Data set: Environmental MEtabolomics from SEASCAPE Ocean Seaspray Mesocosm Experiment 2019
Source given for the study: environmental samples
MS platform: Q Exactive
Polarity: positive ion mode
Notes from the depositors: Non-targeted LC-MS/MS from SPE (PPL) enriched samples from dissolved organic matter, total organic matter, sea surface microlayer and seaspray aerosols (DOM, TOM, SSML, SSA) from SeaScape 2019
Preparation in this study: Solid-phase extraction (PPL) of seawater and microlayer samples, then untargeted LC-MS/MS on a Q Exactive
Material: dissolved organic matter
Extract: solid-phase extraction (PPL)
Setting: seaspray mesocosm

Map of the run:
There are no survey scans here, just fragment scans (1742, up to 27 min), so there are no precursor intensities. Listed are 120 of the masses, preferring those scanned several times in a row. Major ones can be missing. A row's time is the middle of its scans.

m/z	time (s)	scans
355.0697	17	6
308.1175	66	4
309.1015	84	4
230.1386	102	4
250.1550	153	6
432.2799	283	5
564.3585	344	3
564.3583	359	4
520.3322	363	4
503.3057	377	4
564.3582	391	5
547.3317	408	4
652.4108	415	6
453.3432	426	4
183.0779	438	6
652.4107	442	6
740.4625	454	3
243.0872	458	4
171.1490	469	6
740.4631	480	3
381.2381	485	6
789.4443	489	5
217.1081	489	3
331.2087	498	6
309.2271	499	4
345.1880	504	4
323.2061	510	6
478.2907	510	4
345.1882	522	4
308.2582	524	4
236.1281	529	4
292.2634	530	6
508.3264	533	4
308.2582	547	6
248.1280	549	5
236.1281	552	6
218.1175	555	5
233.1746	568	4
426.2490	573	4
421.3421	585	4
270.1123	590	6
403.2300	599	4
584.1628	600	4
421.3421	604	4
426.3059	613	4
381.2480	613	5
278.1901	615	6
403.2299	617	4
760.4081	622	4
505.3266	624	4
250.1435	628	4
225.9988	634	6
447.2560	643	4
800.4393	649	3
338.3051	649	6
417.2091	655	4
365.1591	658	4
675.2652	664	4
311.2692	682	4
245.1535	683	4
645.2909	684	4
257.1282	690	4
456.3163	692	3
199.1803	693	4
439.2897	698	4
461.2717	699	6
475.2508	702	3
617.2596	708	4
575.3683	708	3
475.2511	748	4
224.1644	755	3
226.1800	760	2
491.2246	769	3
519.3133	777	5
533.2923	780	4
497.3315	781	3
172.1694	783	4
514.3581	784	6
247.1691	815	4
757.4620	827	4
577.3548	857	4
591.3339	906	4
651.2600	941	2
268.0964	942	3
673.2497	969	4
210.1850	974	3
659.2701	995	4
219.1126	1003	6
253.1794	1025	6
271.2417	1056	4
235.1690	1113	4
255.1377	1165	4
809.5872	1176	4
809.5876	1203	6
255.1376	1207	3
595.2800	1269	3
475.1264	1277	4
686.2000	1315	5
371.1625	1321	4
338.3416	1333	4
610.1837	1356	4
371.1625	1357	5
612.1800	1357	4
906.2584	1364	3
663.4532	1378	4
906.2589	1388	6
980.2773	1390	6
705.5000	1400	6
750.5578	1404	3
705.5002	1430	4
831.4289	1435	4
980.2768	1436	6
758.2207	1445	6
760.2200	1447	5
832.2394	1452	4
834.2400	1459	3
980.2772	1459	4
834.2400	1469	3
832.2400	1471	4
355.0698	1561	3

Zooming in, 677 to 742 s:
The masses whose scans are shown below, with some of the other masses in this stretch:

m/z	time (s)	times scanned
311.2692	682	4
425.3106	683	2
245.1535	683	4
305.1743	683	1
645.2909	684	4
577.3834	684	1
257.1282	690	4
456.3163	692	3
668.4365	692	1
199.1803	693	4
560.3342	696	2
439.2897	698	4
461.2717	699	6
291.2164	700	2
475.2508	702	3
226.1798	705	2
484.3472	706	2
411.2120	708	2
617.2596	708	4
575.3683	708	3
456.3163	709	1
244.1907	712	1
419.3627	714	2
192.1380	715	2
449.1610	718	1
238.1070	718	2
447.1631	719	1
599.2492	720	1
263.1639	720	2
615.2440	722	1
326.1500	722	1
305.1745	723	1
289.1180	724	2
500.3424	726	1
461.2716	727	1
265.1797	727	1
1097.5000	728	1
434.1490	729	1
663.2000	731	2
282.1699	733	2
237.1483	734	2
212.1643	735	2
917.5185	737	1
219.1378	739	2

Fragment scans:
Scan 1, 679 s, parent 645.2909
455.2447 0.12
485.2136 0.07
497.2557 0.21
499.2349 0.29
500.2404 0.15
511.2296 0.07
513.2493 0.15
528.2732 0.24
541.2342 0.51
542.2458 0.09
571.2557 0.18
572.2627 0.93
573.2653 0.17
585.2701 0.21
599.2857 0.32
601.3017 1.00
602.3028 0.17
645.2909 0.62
Ion C35H41N4O8+, likely [M+H]+ of C35H40N4O8; structure open. Likely class: Tetrapyrroles and derivatives.
Peak assignments:
- 497.2557 C32H35NO4+•
- 513.2493 C30H33N4O4+
- 528.2732 C33H38NO5+
- 541.2342 C32H33N2O6+
- 572.2627 C34H38NO7+
- 585.2701 C33H37N4O6+
- 599.2857 C34H39N4O6+
- 601.3017 C34H41N4O6+
- 645.2909 precursor

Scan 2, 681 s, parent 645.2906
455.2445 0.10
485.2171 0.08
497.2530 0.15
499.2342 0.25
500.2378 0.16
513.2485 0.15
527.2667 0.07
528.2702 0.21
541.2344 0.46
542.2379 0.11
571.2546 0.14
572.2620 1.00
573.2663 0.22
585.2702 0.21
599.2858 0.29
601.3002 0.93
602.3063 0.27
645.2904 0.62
Ion C35H41N4O8+, likely [M+H]+ of C35H40N4O8; structure open. Likely class: Tetrapyrroles and derivatives.
Peak assignments:
- 500.2378 C26H34N3O7+
- 513.2485 C30H33N4O4+
- 571.2546 C32H35N4O6+
- 585.2702 C33H37N4O6+
- 599.2858 C34H39N4O6+
- 601.3002 C34H41N4O6+
- 645.2904 precursor

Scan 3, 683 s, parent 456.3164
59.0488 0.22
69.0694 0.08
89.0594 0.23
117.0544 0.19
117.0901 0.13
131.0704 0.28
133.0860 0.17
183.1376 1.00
Ion C21H46NO9+, likely [M+NH4]+ of C21H42O9; structure open.
Candidates for C21H42O9 [M+NH4]+, with the chance of each:
- CCCCCOCCOCCOCCOCCOCCOCCOCCC(=O)OC: 4%
- CCC(C)COCCOCCOCCOCCOCCOCCOCCC(=O)OC: 4%
- CCCCCCC(O)CC(=O)OCCOCCOCCOCCOCCOCCO (in silico): 3%
- none of these: 89%
Peak assignments:
- 59.0488 C3H7O+
- 69.0694 C5H9+
- 89.0594 C4H9O2+
- 117.0544 C5H9O3+
- 117.0901 C6H13O2+
- 131.0704 C6H11O3+
- 133.0860 C6H13O3+
- 183.1376 C11H19O2+

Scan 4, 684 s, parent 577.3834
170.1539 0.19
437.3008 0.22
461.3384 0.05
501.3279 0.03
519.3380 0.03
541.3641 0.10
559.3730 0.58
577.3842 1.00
Tentative composition C32H53N2O7+.
Peak assignments:
- 170.1539 C10H20NO+
- 437.3008 C24H41N2O5+
- 541.3641 C32H49N2O5+
- 559.3730 C32H51N2O6+
- 577.3842 precursor

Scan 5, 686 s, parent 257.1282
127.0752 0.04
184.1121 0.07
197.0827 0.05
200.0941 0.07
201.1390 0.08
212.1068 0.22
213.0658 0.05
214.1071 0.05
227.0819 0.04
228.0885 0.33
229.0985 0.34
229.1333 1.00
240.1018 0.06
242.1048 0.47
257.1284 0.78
The ion is C15H17N2O2+.
Peak assignments:
- 127.0752 C7H11O2+
- 184.1121 C13H14N+
- 201.1390 C13H17N2+
- 212.1068 C14H14NO+
- 213.0658 C12H9N2O2+
- 227.0819 C13H11N2O2+
- 228.0885 C13H12N2O2+•
- 229.1333 C14H17N2O+
- 240.1018 C15H14NO2+
- 242.1048 C14H14N2O2+•
- 257.1284 precursor

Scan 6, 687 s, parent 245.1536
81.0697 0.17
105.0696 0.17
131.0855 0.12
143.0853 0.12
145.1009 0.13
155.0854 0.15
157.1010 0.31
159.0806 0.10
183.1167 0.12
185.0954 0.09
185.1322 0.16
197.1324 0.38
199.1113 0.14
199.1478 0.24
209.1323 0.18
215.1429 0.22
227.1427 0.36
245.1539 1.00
The ion is C16H21O2+.
Peak assignments:
- 81.0697 C6H9+
- 105.0696 C8H9+
- 131.0855 C10H11+
- 143.0853 C11H11+
- 145.1009 C11H13+
- 155.0854 C12H11+
- 157.1010 C12H13+
- 159.0806 C11H11O+
- 183.1167 C14H15+
- 185.0954 C13H13O+
- 185.1322 C14H17+
- 197.1324 C15H17+
- 199.1113 C14H15O+
- 199.1478 C15H19+
- 209.1323 C16H17+
- 215.1429 C15H19O+
- 227.1427 C16H19O+
- 245.1539 precursor

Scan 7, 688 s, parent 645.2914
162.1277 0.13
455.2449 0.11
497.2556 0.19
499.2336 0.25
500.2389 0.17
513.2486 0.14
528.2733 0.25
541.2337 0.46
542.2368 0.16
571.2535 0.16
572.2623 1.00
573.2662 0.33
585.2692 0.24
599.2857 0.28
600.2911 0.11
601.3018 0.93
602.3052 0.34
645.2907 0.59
Ion C35H41N4O8+, likely [M+H]+ of C35H40N4O8; structure open. Likely class: Tetrapyrroles and derivatives.
Peak assignments:
- 162.1277 C11H16N+
- 499.2336 C29H31N4O4+
- 500.2389 C26H34N3O7+
- 513.2486 C30H33N4O4+
- 528.2733 C33H38NO5+
- 541.2337 C32H33N2O6+
- 571.2535 C32H35N4O6+
- 572.2623 C34H38NO7+
- 585.2692 C33H37N4O6+
- 599.2857 C34H39N4O6+
- 601.3018 C34H41N4O6+
- 645.2907 precursor

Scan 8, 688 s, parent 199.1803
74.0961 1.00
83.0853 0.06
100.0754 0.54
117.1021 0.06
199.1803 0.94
Ion C11H23N2O+, likely [M+H]+ of C11H22N2O; structure open. Likely class: Organic carbonic acids and derivatives.
Candidates for C11H22N2O [M+H]+, with the chance of each:
- 3-cyclohexyl-1,1-diethylurea, CCN(CC)C(=O)NC1CCCCC1: 46%
- none of these: 54%
Peak assignments:
- 74.0961 C4H12N+
- 83.0853 C6H11+
- 100.0754 C5H10NO+
- 117.1021 C5H13N2O+
- 199.1803 precursor

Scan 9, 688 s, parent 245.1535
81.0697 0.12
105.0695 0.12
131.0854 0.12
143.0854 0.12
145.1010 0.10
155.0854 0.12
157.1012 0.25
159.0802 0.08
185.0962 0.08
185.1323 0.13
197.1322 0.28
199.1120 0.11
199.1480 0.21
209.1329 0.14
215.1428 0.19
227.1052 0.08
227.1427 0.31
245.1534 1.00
The ion is C16H21O2+.
Peak assignments:
- 81.0697 C6H9+
- 105.0695 C8H9+
- 131.0854 C10H11+
- 143.0854 C11H11+
- 145.1010 C11H13+
- 155.0854 C12H11+
- 157.1012 C12H13+
- 159.0802 C11H11O+
- 185.0962 C13H13O+
- 185.1323 C14H17+
- 197.1322 C15H17+
- 199.1120 C14H15O+
- 199.1480 C15H19+
- 209.1329 C16H17+
- 215.1428 C15H19O+
- 227.1427 C16H19O+
- 245.1534 precursor

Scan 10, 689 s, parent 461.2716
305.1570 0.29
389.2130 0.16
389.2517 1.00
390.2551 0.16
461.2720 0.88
Ion C21H42NaO9+, likely [M+Na]+ of C21H42O9; structure open.
Candidates for C21H42O9 [M+Na]+, with the chance of each:
- CC(O)COC(C)COC(C)COC(C)COC(C)COC(C)COCCC(=O)O: 17%
- CCCCCCOCCOCCOCCOCCOCCOCCOCCC(=O)O: 16%
- CC(O)COC(C)COC(C)COC(C)COC(C)COC(C)COC(C)C(=O)O (in silico): 9%
- none of these: 58%
Peak assignments:
- 305.1570 C12H26NaO7+
- 389.2130 C17H34NaO8+
- 461.2720 precursor

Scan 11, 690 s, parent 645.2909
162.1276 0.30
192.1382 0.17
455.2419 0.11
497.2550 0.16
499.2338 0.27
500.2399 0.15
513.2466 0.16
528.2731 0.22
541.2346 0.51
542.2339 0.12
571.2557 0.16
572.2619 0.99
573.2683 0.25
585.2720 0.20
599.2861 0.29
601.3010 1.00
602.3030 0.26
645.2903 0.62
Ion C35H41N4O8+, likely [M+H]+ of C35H40N4O8; structure open. Likely class: Tetrapyrroles and derivatives.
Peak assignments:
- 162.1276 C11H16N+
- 192.1382 C12H18NO+
- 499.2338 C29H31N4O4+
- 513.2466 C29H37O8+
- 528.2731 C33H38NO5+
- 573.2683 C32H37N4O6+
- 599.2861 C34H39N4O6+
- 601.3010 C34H41N4O6+
- 645.2903 precursor

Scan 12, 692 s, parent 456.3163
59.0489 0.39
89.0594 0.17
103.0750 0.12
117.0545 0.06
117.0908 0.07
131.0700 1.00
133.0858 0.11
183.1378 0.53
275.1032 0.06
Ion C21H46NO9+, likely [M+NH4]+ of C21H42O9; structure open.
Candidates for C21H42O9 [M+NH4]+, with the chance of each:
- CCCCCOCCOCCOCCOCCOCCOCCOCCC(=O)OC: 4%
- CCC(C)COCCOCCOCCOCCOCCOCCOCCC(=O)OC: 4%
- CCCCCCC(O)CC(=O)OCCOCCOCCOCCOCCOCCO (in silico): 3%
- none of these: 89%
Peak assignments:
- 59.0489 C3H7O+
- 89.0594 C4H9O2+
- 103.0750 C5H11O2+
- 117.0545 C5H9O3+
- 117.0908 C6H13O2+
- 131.0700 C6H11O3+
- 133.0858 C6H13O3+
- 183.1378 C11H19O2+

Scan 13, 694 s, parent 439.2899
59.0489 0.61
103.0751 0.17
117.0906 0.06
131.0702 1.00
Comes out with scan 10, and together they fit one molecule, C21H42O9, as [M+Na]+ there and [M+H]+ here. That would make the ion C21H43O9+.
Candidates for C21H42O9 [M+H]+, with the chance of each:
- CC(O)COC(C)COC(C)COC(C)COC(C)COC(C)COC(C)C(=O)O (in silico): 17%
- CC(O)COC(C)COC(C)COC(C)COC(C)COC(C)COCCC(=O)O: 8%
- none of these: 75%
Peak assignments:
- 59.0489 C3H7O+
- 103.0751 C5H11O2+
- 117.0906 C6H13O2+
- 131.0702 C6H11O3+

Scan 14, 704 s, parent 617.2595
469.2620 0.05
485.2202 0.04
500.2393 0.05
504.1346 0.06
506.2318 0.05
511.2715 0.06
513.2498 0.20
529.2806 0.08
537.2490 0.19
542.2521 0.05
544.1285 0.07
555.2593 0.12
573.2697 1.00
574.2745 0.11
Ion C33H37N4O8+, likely [M+H]+ of C33H36N4O8; structure open. Likely class: Tetrapyrroles and derivatives.
Peak assignments:
- 513.2498 C30H33N4O4+
- 529.2806 C31H37N4O4+
- 555.2593 C32H35N4O5+
- 573.2697 C32H37N4O6+

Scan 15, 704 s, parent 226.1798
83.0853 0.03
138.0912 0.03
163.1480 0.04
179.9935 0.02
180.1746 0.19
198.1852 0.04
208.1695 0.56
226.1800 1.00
The ion is C13H24NO2+.
Peak assignments:
- 83.0853 C6H11+
- 138.0912 C8H12NO+
- 163.1480 C12H19+
- 180.1746 C12H22N+
- 198.1852 C12H24NO+
- 208.1695 C13H22NO+
- 226.1800 precursor

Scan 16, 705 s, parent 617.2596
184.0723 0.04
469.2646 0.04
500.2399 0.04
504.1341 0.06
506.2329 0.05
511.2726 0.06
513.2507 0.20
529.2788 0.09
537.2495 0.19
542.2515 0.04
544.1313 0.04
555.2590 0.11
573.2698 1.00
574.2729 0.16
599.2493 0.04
Ion C33H37N4O8+, likely [M+H]+ of C33H36N4O8; structure open. Likely class: Tetrapyrroles and derivatives.
Peak assignments:
- 513.2507 C32H35NO5+•
- 529.2788 C31H37N4O4+
- 537.2495 C32H33N4O4+
- 555.2590 C32H35N4O5+
- 573.2698 C32H37N4O6+
- 599.2493 C33H35N4O7+

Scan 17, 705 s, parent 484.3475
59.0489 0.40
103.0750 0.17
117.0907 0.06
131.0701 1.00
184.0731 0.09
Ion C23H50NO9+, likely [M+NH4]+ of C23H46O9; structure open.
Peak assignments:
- 59.0489 C3H7O+
- 103.0750 C5H11O2+
- 117.0907 C6H13O2+
- 131.0701 C6H11O3+

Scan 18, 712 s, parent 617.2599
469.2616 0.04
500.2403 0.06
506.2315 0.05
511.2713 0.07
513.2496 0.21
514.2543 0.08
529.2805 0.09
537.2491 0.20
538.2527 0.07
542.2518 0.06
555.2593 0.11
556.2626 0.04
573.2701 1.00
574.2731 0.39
Ion C33H37N4O8+, likely [M+H]+ of C33H36N4O8; structure open. Likely class: Tetrapyrroles and derivatives.
Peak assignments:
- 511.2713 C31H35N4O3+
- 513.2496 C30H33N4O4+
- 529.2805 C31H37N4O4+
- 555.2593 C32H35N4O5+
- 573.2701 C32H37N4O6+

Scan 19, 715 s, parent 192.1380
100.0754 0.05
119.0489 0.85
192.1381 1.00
The ion is C12H18NO+. Likely class: Benzene and substituted derivatives.
Peak assignments:
- 100.0754 C5H10NO+
- 119.0489 C8H7O+
- 192.1381 precursor

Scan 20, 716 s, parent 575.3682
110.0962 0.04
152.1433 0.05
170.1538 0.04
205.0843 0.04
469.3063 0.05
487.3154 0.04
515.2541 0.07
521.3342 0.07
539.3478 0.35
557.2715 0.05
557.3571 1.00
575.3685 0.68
Tentative composition C32H51N2O7+.
Peak assignments:
- 110.0962 C7H12N+
- 152.1433 C10H18N+
- 170.1538 C10H20NO+
- 469.3063 C28H41N2O4+
- 487.3154 C28H43N2O5+
- 539.3478 C32H47N2O5+
- 557.3571 C32H49N2O6+
- 575.3685 precursor

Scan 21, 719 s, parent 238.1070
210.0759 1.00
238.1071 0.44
The ion is C12H16NO4+.
Candidates for C12H15NO4 [M+H]+, with the chance of each:
- 5-O-ethyl 3-O-methyl 2,6-dimethylpyridine-3,5-dicarboxylate, CCOC(=O)c1cc(C(=O)OC)c(C)nc1C: 21%
- none of these: 79%
Peak assignments:
- 210.0759 C10H12NO4+
- 238.1071 precursor

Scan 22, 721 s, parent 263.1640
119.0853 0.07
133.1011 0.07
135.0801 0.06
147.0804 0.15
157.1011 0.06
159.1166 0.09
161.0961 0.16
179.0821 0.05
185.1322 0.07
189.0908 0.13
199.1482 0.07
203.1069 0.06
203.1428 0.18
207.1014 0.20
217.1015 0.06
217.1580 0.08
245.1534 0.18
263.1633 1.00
The ion is C16H23O3+.
Peak assignments:
- 119.0853 C9H11+
- 133.1011 C10H13+
- 135.0801 C9H11O+
- 147.0804 C10H11O+
- 157.1011 C12H13+
- 159.1166 C12H15+
- 161.0961 C11H13O+
- 185.1322 C14H17+
- 189.0908 C12H13O2+
- 199.1482 C15H19+
- 203.1069 C13H15O2+
- 203.1428 C14H19O+
- 207.1014 C12H15O3+
- 217.1580 C15H21O+
- 245.1534 C16H21O2+
- 263.1633 precursor

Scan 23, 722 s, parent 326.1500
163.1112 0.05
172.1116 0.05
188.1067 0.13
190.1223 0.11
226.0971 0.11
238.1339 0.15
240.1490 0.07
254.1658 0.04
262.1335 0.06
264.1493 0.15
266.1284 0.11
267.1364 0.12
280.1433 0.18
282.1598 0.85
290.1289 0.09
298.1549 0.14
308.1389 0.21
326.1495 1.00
Ion C18H20N3O3+, likely [M+H]+ of C18H19N3O3; structure open.
Peak assignments:
- 163.1112 C11H15O+
- 172.1116 C12H14N+
- 188.1067 C12H14NO+
- 190.1223 C12H16NO+
- 226.0971 C13H12N3O+
- 238.1339 C15H16N3+
- 240.1490 C15H18N3+
- 262.1335 C17H16N3+
- 264.1493 C17H18N3+
- 266.1284 C16H16N3O+
- 267.1364 C16H17N3O+•
- 280.1433 C17H18N3O+
- 282.1598 C17H20N3O+
- 290.1289 C18H16N3O+
- 298.1549 C17H20N3O2+
- 308.1389 C18H18N3O2+
- 326.1495 precursor

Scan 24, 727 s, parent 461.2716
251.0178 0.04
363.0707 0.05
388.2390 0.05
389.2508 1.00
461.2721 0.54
Ion C21H42NaO9+, likely [M+Na]+ of C21H42O9; structure open.
Candidates for C21H42O9 [M+Na]+, with the chance of each:
- CCCCCCOCCOCCOCCOCCOCCOCCOCCC(=O)O: 45%
- none of these: 55%
Peak assignments:
- 389.2508 C18H38NaO7+
- 461.2721 precursor

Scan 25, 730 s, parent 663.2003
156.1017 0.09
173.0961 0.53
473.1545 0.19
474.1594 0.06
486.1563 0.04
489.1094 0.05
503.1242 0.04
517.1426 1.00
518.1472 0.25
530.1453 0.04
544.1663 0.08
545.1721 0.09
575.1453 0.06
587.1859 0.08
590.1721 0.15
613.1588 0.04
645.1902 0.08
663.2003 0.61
Level 4: C36H23FN10O3 | [M+H]+.
Peak assignments:
- 517.1426 C29H18FN6O3+
- 530.1453 C31H16N9O+
- 544.1663 C34H19FN7+
- 590.1721 C35H21FN7O2+
- 645.1902 C36H22FN10O2+
- 663.2003 precursor

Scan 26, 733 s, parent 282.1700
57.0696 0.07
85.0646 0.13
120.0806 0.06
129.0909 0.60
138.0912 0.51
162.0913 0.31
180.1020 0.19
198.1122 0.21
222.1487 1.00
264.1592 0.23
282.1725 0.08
Ion C15H24NO4+, likely [M+H]+ of C15H23NO4; structure open.
Peak assignments:
- 57.0696 C4H9+
- 85.0646 C5H9O+
- 120.0806 C8H10N+
- 129.0909 C7H13O2+
- 138.0912 C8H12NO+
- 162.0913 C10H12NO+
- 180.1020 C10H14NO2+
- 198.1122 C10H16NO3+
- 222.1487 C13H20NO2+
- 264.1592 C15H22NO3+
- 282.1725 precursor

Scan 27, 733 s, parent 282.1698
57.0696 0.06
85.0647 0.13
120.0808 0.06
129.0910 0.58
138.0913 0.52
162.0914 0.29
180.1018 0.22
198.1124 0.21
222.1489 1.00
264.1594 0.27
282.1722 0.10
Ion C15H24NO4+, likely [M+H]+ of C15H23NO4; structure open.
Peak assignments:
- 57.0696 C4H9+
- 85.0647 C5H9O+
- 120.0808 C8H10N+
- 129.0910 C7H13O2+
- 138.0913 C8H12NO+
- 162.0914 C10H12NO+
- 180.1018 C10H14NO2+
- 198.1124 C10H16NO3+
- 222.1489 C13H20NO2+
- 264.1594 C15H22NO3+
- 282.1722 precursor

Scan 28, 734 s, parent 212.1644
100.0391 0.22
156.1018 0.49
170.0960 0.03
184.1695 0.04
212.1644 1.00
The ion is C12H22NO2+.
Peak assignments:
- 100.0391 C4H6NO2+
- 156.1018 C8H14NO2+
- 184.1695 C11H22NO+
- 212.1644 precursor

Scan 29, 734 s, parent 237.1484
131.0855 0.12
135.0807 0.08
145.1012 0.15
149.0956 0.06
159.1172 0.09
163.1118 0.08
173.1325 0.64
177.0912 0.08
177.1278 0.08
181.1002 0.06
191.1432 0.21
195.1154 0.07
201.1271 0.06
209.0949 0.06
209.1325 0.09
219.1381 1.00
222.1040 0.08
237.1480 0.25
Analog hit: Haageanolide | C=C1C(=O)OC2C=C(C)CCC=C(C)C(O)CC12 | [M+H]+ | delta -12.0000 | -C. 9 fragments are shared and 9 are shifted. That gives C14H20O3 ([M+H]+). The link is tentative.
Peak assignments:
- 131.0855 C10H11+
- 135.0807 C9H11O+
- 145.1012 C11H13+
- 149.0956 C10H13O+
- 159.1172 C12H15+
- 173.1325 C13H17+
- 177.1278 C12H17O+
- 191.1432 C13H19O+
- 201.1271 C14H17O+
- 219.1381 C14H19O2+
- 237.1480 precursor

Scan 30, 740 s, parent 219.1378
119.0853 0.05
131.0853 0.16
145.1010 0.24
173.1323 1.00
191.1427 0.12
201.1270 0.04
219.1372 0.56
Elutes with scan 29, and the two masses fit one molecule, C14H20O3, as [M+H]+ there and [M+H-H2O]+ here. The ion is then C14H19O2+.
Peak assignments:
- 119.0853 C9H11+
- 131.0853 C10H11+
- 145.1010 C11H13+
- 173.1323 C13H17+
- 191.1427 C13H19O+
- 201.1270 C14H17O+
- 219.1372 precursor

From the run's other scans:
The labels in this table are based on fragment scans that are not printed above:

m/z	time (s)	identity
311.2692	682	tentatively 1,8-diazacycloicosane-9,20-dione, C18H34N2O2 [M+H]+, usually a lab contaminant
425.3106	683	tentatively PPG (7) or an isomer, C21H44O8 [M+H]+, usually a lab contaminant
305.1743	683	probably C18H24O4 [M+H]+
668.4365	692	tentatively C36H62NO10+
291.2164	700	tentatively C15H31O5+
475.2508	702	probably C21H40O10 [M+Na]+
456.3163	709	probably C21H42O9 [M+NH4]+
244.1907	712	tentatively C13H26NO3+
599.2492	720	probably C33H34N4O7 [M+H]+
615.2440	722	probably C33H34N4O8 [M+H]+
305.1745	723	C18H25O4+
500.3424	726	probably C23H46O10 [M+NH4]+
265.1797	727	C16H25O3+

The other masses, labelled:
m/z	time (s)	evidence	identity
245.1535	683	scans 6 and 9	C16H21O2+
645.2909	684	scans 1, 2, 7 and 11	probably C35H40N4O8 [M+H]+
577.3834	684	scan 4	tentatively C32H53N2O7+
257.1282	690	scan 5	C15H17N2O2+
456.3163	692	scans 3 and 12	probably C21H42O9 [M+NH4]+
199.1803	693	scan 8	probably C11H22N2O [M+H]+
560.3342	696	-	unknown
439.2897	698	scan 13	probably C21H42O9 [M+H]+
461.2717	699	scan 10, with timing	probably [M+Na]+ of the molecule that gives 439.2897 (C21H42O9)
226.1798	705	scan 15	C13H24NO2+
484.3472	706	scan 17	probably C23H46O9 [M+NH4]+
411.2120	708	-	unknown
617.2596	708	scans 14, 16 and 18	probably C33H36N4O8 [M+H]+
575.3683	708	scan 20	tentatively C32H51N2O7+
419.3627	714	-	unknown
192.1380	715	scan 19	C12H18NO+
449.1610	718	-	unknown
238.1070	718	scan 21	C12H16NO4+
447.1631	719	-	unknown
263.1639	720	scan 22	C16H23O3+
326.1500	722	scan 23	probably C18H19N3O3 [M+H]+
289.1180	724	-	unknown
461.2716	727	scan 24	probably C21H42O9 [M+Na]+
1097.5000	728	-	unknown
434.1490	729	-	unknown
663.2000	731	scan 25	probably C36H23FN10O3 [M+H]+
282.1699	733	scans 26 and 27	probably C15H23NO4 [M+H]+
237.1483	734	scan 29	probably C14H20O3 [M+H]+
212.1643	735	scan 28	C12H22NO2+
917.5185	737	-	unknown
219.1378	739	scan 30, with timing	probably [M+H-H2O]+ of the molecule that gives 237.1483 (C14H20O3)

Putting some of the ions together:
- At 698 s, 2 masses probably come from one molecule, C21H42O9: 439.2897 [M+H]+ and 461.2717 [M+Na]+.
- At 734 s, 2 masses probably come from one molecule, C14H20O3: 237.1483 [M+H]+ and 219.1378 [M+H-H2O]+.